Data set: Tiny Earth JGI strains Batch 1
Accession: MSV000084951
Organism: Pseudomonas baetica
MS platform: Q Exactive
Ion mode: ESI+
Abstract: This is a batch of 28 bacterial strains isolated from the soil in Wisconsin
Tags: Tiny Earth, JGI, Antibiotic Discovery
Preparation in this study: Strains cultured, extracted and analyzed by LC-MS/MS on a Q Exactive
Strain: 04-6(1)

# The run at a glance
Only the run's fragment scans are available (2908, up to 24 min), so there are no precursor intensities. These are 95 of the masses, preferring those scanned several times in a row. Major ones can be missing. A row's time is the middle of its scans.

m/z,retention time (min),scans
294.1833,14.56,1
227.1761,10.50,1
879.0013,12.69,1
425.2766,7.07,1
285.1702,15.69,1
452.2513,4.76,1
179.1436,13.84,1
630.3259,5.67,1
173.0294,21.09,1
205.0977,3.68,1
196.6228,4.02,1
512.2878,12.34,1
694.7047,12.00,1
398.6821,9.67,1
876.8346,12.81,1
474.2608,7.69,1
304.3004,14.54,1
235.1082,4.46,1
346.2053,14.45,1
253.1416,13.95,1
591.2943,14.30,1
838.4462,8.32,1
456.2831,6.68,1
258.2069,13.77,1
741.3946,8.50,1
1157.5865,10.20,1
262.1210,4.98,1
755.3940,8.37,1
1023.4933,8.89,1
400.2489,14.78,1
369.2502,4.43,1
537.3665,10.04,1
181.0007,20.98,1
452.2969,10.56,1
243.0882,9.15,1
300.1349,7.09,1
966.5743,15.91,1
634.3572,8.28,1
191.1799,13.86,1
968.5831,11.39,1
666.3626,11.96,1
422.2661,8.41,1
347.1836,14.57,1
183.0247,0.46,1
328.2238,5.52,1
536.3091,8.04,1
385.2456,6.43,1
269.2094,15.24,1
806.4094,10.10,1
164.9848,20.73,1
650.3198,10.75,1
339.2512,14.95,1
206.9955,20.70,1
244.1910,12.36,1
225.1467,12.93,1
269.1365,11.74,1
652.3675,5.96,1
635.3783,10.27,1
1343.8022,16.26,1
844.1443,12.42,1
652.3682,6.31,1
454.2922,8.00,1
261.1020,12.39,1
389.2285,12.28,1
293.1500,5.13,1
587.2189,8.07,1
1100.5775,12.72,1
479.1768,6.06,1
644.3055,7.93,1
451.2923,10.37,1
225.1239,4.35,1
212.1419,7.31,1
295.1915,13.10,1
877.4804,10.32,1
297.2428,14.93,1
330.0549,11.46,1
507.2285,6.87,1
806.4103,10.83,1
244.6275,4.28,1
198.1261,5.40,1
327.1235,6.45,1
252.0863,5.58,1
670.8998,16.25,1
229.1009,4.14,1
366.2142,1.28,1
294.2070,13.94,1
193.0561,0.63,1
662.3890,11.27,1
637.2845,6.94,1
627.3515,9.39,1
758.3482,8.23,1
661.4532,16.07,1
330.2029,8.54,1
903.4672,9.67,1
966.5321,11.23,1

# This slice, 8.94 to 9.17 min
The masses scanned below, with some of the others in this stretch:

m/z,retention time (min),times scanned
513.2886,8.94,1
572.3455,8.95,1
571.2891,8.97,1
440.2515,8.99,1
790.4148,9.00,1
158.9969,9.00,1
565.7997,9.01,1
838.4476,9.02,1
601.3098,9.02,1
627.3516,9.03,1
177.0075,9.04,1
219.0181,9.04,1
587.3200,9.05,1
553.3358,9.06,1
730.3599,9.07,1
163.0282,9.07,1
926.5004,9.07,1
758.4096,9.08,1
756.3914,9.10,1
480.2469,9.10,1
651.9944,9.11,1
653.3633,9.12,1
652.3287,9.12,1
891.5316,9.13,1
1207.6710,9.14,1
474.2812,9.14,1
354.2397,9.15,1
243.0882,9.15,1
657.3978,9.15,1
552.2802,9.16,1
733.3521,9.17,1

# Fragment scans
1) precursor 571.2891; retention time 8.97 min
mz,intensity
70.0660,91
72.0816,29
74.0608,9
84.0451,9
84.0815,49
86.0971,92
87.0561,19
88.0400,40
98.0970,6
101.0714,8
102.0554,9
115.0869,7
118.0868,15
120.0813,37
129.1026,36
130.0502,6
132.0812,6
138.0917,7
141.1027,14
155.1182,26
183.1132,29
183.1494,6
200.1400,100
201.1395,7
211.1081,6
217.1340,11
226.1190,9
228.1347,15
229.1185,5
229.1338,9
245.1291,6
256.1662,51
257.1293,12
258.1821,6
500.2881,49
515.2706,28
Fragments with one fitting formula: 155.1182 C8H15N2O+, 141.1027 C7H13N2O+, 138.0917 C8H12NO+, 132.0812 C9H10N+, 130.0502 C5H8NO3+, 129.1026 C6H13N2O+, 120.0813 C8H10N+, 118.0868 C5H12NO2+, 115.0869 C5H11N2O+, 102.0554 C4H8NO2+, 101.0714 C4H9N2O+, 98.0970 C6H12N+, 88.0400 C3H6NO2+, 87.0561 C3H7N2O+, 86.0971 C5H12N+, 84.0815 C5H10N+, 84.0451 C4H6NO+. Commonly read as 120.0813 (phenylalanine immonium), 86.0971 (leucine or isoleucine immonium), 84.0815 (lysine or pipecolate immonium), though other structures fit. No formula scored well. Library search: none.

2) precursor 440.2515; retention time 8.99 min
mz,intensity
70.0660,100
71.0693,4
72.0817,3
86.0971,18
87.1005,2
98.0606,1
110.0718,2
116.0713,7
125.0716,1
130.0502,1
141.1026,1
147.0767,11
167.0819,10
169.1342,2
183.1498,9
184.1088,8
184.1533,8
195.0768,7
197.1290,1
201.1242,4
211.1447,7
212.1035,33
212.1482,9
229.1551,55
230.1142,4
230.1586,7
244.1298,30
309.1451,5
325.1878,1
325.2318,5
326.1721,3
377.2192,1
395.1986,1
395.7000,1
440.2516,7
Likely formula C20H33N5O6 ([M+H]+, ion C20H34N5O6+). A better scan would help confirm this. (p = 0.92).
Fragment ions:
440.2516 C20H34N5O6+ precursor
309.1451 C15H21N2O5+
244.1298 C10H18N3O4+
230.1142 C9H16N3O4+
229.1551 C11H21N2O3+
212.1035 C9H14N3O3+
211.1447 C11H19N2O2+
201.1242 C9H17N2O3+
195.0768 C9H11N2O3+
184.1088 C8H14N3O2+
183.1498 C10H19N2O+
167.0819 C8H11N2O2+
147.0767 C5H11N2O3+
116.0713 C5H10NO2+
86.0971 C5H12N+
70.0660 C4H8N+

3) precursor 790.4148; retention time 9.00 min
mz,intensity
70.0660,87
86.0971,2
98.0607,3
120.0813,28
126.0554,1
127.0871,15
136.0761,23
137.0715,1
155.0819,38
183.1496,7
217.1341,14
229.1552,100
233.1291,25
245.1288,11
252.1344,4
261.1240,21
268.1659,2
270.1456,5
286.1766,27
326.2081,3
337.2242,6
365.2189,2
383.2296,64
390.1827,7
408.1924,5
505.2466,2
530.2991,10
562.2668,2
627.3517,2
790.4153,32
Likely CCC(C)C(NC(=O)C1CCCN1C(=O)CNC(=O)C1CCCN1C(=O)C(Cc1ccccc1)NC(=O)C1CCCN1C(=O)C(N)Cc1ccc(O)cc1)C(=O)O or a close isomer (C41H55N7O9, [M+H]+). (p = 0.72).
Fragment ions:
790.4153 C41H56N7O9+ precursor
530.2991 C27H40N5O6+
408.1924 C23H26N3O4+
390.1827 C23H24N3O3+
286.1766 C13H24N3O4+
270.1456 C12H20N3O4+
261.1240 C14H17N2O3+
252.1344 C12H18N3O3+
245.1288 C14H17N2O2+
233.1291 C13H17N2O2+
229.1552 C11H21N2O3+
217.1341 C13H17N2O+
183.1496 C10H19N2O+
155.0819 C7H11N2O2+
136.0761 C8H10NO+
127.0871 C6H11N2O+
120.0813 C8H10N+
70.0660 C4H8N+

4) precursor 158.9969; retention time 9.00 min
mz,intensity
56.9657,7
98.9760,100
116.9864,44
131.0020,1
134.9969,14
Reads as inorganic or metal-containing ion. (p = 0.80)

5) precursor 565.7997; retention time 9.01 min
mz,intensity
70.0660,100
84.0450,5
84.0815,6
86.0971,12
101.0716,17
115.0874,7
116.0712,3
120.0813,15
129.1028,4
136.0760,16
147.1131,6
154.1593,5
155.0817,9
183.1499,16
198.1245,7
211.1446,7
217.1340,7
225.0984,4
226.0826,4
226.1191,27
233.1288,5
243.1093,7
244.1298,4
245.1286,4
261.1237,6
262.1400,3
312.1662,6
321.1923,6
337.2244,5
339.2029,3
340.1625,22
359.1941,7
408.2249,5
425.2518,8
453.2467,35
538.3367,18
Fragments with one fitting formula: 155.0817 C7H11N2O2+, 147.1131 C6H15N2O2+, 136.0760 C8H10NO+, 120.0813 C8H10N+, 115.0874 C5H11N2O+, 101.0716 C4H9N2O+, 86.0971 C5H12N+, 84.0815 C5H10N+, 84.0450 C4H6NO+. Commonly read as 136.0760 (tyrosine immonium), though other structures fit. No formula scored well. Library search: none.

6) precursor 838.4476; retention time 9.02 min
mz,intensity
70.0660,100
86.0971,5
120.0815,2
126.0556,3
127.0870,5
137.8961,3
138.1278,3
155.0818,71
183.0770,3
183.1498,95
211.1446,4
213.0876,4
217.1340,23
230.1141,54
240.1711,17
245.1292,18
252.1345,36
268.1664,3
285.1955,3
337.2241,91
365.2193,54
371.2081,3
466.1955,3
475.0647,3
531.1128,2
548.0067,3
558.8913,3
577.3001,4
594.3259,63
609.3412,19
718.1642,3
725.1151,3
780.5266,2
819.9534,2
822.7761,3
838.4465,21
Tentatively CCC(C)C(NC(=O)C1CCCN1C(=O)CNC(=O)C1CCCN1C(=O)C(Cc1ccccc1)NC(=O)C1CCCN1)C(=O)N1CCCC1C(=O)NC(CC(N)=O)C(=O)O or a related isomer (C41H59N9O10, [M+H]+). (p = 0.51). Class: Peptidomimetics.
Chance of each structure for C41H59N9O10 [M+H]+:
CCC(C)C(NC(=O)C1CCCN1C(=O)CNC(=O)C1CCCN1C(=O)C(Cc1ccccc1)NC(=O)C1CCCN1)C(=O)N1CCCC1C(=O)NC(CC(N)=O)C(=O)O, p=0.42
CC(C)CC(NC(=O)C1CCCN1C(=O)CNC(=O)C1CCCN1C(=O)C(Cc1ccccc1)NC(=O)C1CCCN1)C(=O)N1CCCC1C(=O)NC(CC(N)=O)C(=O)O (in silico), p=0.03
something else, p=0.55
Fragment ions:
838.4465 C41H60N9O10+ precursor
594.3259 C27H44N7O8+
577.3001 C27H41N6O8+
252.1345 C12H18N3O3+
245.1292 C14H17N2O2+
240.1711 C12H22N3O2+
230.1141 C9H16N3O4+
217.1340 C13H17N2O+
183.1498 C10H19N2O+
155.0818 C7H11N2O2+
127.0870 C6H11N2O+
86.0971 C5H12N+
70.0660 C4H8N+

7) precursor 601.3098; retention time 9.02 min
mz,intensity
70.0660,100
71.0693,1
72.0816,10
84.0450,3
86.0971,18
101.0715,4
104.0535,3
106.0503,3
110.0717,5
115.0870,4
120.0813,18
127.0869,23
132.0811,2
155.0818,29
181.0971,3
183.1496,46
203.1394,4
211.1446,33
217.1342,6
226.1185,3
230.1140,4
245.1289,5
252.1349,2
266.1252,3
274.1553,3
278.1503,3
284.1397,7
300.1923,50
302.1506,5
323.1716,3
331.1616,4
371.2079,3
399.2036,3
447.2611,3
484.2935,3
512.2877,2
Best ion formula, uncertain: C30H42N5O8+. The selected precursor is its M+1 isotope peak. (p = 0.56)

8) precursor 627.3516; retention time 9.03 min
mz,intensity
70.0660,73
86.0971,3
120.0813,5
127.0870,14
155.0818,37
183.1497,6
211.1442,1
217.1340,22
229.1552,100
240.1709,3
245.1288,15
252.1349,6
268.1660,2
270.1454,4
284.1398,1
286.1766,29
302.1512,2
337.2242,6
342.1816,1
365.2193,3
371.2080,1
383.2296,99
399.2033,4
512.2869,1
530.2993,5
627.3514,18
Tentatively Isoleucine, L-prolyl-phenylalanyl-prolylglycyl-prolyl-, CCC(C)C(NC(=O)C1CCCN1C(=O)CNC(=O)C1CCCN1C(=O)C(Cc1ccccc1)NC(=O)C1CCCN1)C(=O)O or a related isomer (C32H46N6O7, [M+H]+). (p = 0.54). Class: Polypeptides.
Fragment ions:
627.3514 C32H47N6O7+ precursor
530.2993 C27H40N5O6+ loss of C5H7NO
383.2296 C18H31N4O5+
286.1766 C13H24N3O4+
270.1454 C12H20N3O4+
252.1349 C12H18N3O3+
245.1288 C14H17N2O2+
229.1552 C11H21N2O3+
217.1340 C13H17N2O+
183.1497 C10H19N2O+
155.0818 C7H11N2O2+
127.0870 C6H11N2O+
120.0813 C8H10N+
70.0660 C4H8N+

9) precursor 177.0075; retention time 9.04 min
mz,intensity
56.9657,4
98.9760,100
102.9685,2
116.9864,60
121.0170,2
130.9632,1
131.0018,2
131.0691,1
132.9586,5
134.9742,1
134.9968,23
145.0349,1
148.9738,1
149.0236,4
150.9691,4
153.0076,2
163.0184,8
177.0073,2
Likely calcium adduct ion: CaC4H9O5+. (p = 0.91)

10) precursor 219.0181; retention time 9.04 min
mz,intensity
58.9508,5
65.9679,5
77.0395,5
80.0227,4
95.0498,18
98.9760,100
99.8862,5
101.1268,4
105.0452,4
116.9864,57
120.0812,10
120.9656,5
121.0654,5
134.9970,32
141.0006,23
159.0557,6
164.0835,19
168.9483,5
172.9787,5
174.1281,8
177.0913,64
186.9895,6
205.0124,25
No formula scored well. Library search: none.

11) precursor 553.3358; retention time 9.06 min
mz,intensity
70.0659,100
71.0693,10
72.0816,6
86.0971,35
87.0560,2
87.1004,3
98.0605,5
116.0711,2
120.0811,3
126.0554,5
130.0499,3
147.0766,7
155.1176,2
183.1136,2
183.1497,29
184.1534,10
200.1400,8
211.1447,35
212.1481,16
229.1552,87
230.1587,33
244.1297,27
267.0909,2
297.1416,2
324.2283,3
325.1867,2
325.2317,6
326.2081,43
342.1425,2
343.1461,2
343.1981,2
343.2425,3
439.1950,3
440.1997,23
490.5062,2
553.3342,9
Tentatively CCC(C)C(NC(=O)C(N)CC(N)=O)C(=O)N1CCCC1C(=O)N1CCCC1C(=O)NC(CC(C)C)C(=O)O or a related isomer (C26H44N6O7, [M+H]+). (p = 0.52). Class: Polypeptides.
Chance of each structure for C26H44N6O7 [M+H]+:
CCC(C)C(NC(=O)C(N)CC(N)=O)C(=O)N1CCCC1C(=O)N1CCCC1C(=O)NC(CC(C)C)C(=O)O, p=0.13
something else, p=0.87
Fragment ions:
553.3342 C26H45N6O7+ precursor
326.2081 C16H28N3O4+
244.1297 C10H18N3O4+
229.1552 C11H21N2O3+
211.1447 C11H19N2O2+
200.1400 C9H18N3O2+
183.1497 C10H19N2O+
147.0766 C5H11N2O3+
126.0554 C6H8NO2+
98.0605 C5H8NO+
86.0971 C5H12N+
72.0816 C4H10N+
70.0659 C4H8N+

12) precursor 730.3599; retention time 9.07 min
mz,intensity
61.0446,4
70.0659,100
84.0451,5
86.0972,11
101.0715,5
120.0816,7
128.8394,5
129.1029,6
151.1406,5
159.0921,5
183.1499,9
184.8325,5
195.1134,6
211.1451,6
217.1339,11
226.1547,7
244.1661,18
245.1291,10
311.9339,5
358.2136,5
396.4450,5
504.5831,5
Likely formula C35H51N7O8S ([M+H]+, ion C35H52N7O8S+). (p = 0.87). Class: Polypeptides. A better scan would help confirm this.
Chance of each structure for C35H51N7O8S [M+H]+:
CSCCC(NC(=O)C1CCC(=O)N1)C(=O)N1CCCC1C(=O)NC(Cc1ccccc1)C(=O)N1CCCC1C(=O)NC(CCCCN)C(=O)O (in silico), p=0.18
something else, p=0.82
Fragment ions:
245.1291 C14H17N2O2+
244.1661 C11H22N3O3+
217.1339 C13H17N2O+
211.1451 C11H19N2O2+
195.1134 C10H15N2O2+
183.1499 C10H19N2O+
159.0921 C10H11N2+
129.1029 C6H13N2O+
120.0816 C8H10N+
101.0715 C4H9N2O+
86.0972 C5H12N+
84.0451 C4H6NO+
70.0659 C4H8N+

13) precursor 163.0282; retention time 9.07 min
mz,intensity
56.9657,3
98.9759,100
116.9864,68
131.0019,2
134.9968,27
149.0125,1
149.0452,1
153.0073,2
Reads as inorganic or metal-containing ion. (p = 0.80)

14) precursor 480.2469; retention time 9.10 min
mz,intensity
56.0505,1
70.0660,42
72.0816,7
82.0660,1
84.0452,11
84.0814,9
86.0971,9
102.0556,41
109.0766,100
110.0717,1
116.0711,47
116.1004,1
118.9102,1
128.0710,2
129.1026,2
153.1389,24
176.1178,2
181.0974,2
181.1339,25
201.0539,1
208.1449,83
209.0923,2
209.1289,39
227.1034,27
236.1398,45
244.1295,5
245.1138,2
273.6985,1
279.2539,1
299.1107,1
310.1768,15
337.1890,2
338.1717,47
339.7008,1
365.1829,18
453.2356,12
Neutral losses: HCN to 453.2356. Fragments with one fitting formula: 153.1389 C9H17N2+, 116.0711 C5H10NO2+, 109.0766 C6H9N2+, 102.0556 C4H8NO2+, 86.0971 C5H12N+, 84.0814 C5H10N+, 84.0452 C4H6NO+. No formula scored well. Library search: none.

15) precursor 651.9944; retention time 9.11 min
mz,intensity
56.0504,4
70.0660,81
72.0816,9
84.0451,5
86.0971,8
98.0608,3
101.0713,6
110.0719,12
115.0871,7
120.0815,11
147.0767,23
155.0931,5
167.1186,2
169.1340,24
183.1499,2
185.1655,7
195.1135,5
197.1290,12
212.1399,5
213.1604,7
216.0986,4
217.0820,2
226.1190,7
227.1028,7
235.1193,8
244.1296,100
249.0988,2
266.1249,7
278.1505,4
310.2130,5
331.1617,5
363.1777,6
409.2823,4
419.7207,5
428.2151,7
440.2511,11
Fragments with one fitting formula: 169.1340 C9H17N2O+, 155.0931 C6H11N4O+, 147.0767 C5H11N2O3+, 120.0815 C8H10N+, 115.0871 C5H11N2O+, 110.0719 C5H8N3+, 101.0713 C4H9N2O+, 86.0971 C5H12N+. No formula scored well. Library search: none.

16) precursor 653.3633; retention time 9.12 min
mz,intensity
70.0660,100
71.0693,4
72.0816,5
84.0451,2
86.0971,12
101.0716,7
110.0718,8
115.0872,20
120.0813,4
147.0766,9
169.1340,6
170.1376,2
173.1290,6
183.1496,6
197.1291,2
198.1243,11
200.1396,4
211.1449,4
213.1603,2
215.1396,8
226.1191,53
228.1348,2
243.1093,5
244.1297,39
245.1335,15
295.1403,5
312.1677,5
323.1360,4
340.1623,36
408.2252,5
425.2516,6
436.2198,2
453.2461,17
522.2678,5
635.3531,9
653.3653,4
Likely formula C29H48N8O9 ([M+H]+, ion C29H49N8O9+). (p = 0.80).
Fragment ions:
653.3653 C29H49N8O9+ precursor
635.3531 C29H47N8O8+ loss of H2O
522.2678 C23H36N7O7+
453.2461 C20H33N6O6+
323.1360 C14H19N4O5+
312.1677 C13H22N5O4+
244.1297 C10H18N3O4+
243.1093 C9H15N4O4+
226.1191 C10H16N3O3+
215.1396 C10H19N2O3+
200.1396 C9H18N3O2+
198.1243 C9H16N3O2+
183.1496 C10H19N2O+
173.1290 C8H17N2O2+
169.1340 C9H17N2O+
147.0766 C5H11N2O3+
115.0872 C5H11N2O+
110.0718 C5H8N3+
101.0716 C4H9N2O+
86.0971 C5H12N+
72.0816 C4H10N+
70.0660 C4H8N+

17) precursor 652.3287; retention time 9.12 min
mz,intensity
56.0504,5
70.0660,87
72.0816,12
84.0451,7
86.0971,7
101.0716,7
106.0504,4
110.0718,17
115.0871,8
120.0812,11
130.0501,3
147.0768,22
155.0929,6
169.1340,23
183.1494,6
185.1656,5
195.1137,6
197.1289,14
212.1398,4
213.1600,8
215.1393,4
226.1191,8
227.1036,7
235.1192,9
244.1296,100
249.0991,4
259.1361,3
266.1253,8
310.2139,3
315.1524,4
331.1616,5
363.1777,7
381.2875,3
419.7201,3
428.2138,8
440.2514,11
Fragments with one fitting formula: 169.1340 C9H17N2O+, 155.0929 C6H11N4O+, 147.0768 C5H11N2O3+, 120.0812 C8H10N+, 115.0871 C5H11N2O+, 110.0718 C5H8N3+, 101.0716 C4H9N2O+, 86.0971 C5H12N+, 84.0451 C4H6NO+. Commonly read as 110.0718 (histidine immonium), though other structures fit. No formula scored well. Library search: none.

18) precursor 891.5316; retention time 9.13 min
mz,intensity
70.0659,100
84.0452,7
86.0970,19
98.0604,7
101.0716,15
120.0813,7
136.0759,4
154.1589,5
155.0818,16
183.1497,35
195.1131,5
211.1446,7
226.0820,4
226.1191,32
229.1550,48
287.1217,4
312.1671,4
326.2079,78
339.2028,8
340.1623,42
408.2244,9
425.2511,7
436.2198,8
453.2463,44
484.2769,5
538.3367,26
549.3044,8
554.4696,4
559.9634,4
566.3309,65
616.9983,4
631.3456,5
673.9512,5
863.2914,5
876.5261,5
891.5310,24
Likely formula C42H70N10O11 ([M+H]+, ion C42H71N10O11+). (p = 0.79).
Fragment ions:
891.5310 C42H71N10O11+ precursor
554.4696 C35H60N3O2+
326.2079 C16H28N3O4+
229.1550 C11H21N2O3+
226.1191 C10H16N3O3+
211.1446 C11H19N2O2+
195.1131 C10H15N2O2+
183.1497 C10H19N2O+
155.0818 C7H11N2O2+
154.1589 C10H20N+
136.0759 C8H10NO+
120.0813 C8H10N+
101.0716 C4H9N2O+
98.0604 C5H8NO+
86.0970 C5H12N+
84.0452 C4H6NO+
70.0659 C4H8N+

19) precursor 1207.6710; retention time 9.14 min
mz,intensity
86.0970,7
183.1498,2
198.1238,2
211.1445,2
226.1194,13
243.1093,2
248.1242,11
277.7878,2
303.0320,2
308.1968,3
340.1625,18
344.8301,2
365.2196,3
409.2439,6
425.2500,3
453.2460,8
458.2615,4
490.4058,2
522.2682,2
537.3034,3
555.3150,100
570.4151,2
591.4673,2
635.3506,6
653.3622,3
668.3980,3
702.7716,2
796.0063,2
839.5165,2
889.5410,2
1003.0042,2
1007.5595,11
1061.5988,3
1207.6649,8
Best ion formula, uncertain: C54H91N14O17+. Much of the strong signal is not assigned to this ion.

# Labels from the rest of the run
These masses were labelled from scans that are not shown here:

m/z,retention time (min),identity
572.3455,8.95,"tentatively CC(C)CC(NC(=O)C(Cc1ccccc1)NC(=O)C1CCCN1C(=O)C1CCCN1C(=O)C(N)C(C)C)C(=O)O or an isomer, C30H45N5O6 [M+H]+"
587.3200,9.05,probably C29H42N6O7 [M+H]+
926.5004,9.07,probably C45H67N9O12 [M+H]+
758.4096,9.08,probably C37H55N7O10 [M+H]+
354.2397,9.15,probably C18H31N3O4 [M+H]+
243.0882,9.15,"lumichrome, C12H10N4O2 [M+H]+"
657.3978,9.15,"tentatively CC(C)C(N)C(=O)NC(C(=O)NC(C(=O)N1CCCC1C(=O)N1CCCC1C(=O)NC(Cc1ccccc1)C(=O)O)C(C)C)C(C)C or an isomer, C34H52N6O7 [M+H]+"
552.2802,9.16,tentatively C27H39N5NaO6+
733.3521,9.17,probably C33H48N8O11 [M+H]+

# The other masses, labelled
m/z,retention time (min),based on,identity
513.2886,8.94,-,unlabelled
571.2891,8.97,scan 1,unlabelled
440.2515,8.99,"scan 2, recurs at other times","probably C20H33N5O6 [M+H]+ (perhaps background, or a peak's tail)"
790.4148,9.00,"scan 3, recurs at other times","likely CCC(C)C(NC(=O)C1CCCN1C(=O)CNC(=O)C1CCCN1C(=O)C(Cc1ccccc1)NC(=O)C1CCCN1C(=O)C(N)Cc1ccc(O)cc1)C(=O)O or an isomer, C41H55N7O9 [M+H]+ (perhaps background, or a peak's tail)"
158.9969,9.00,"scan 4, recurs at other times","probably an inorganic or metal-containing ion (perhaps background, or a peak's tail)"
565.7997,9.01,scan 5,unlabelled
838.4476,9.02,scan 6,"tentatively CCC(C)C(NC(=O)C1CCCN1C(=O)CNC(=O)C1CCCN1C(=O)C(Cc1ccccc1)NC(=O)C1CCCN1)C(=O)N1CCCC1C(=O)NC(CC(N)=O)C(=O)O or an isomer, C41H59N9O10 [M+H]+"
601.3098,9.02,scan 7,perhaps an isotope peak of C30H42N5O8+
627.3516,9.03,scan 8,"tentatively Isoleucine, L-prolyl-phenylalanyl-prolylglycyl-prolyl- or an isomer, C32H46N6O7 [M+H]+"
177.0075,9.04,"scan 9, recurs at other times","probably a calcium adduct ion (perhaps background, or a peak's tail)"
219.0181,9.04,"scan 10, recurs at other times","unlabelled (perhaps background, or a peak's tail)"
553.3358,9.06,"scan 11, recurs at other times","tentatively CCC(C)C(NC(=O)C(N)CC(N)=O)C(=O)N1CCCC1C(=O)N1CCCC1C(=O)NC(CC(C)C)C(=O)O or an isomer, C26H44N6O7 [M+H]+ (perhaps background, or a peak's tail)"
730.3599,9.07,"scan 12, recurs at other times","probably C35H51N7O8S [M+H]+ (perhaps background, or a peak's tail)"
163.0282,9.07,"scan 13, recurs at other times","probably an inorganic or metal-containing ion (perhaps background, or a peak's tail)"
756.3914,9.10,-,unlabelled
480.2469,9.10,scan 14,unlabelled
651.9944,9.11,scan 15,unlabelled
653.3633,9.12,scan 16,probably C29H48N8O9 [M+H]+
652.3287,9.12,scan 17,unlabelled
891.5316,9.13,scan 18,probably C42H70N10O11 [M+H]+
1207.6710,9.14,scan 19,tentatively C54H91N14O17+ (the spectrum may be mixed)
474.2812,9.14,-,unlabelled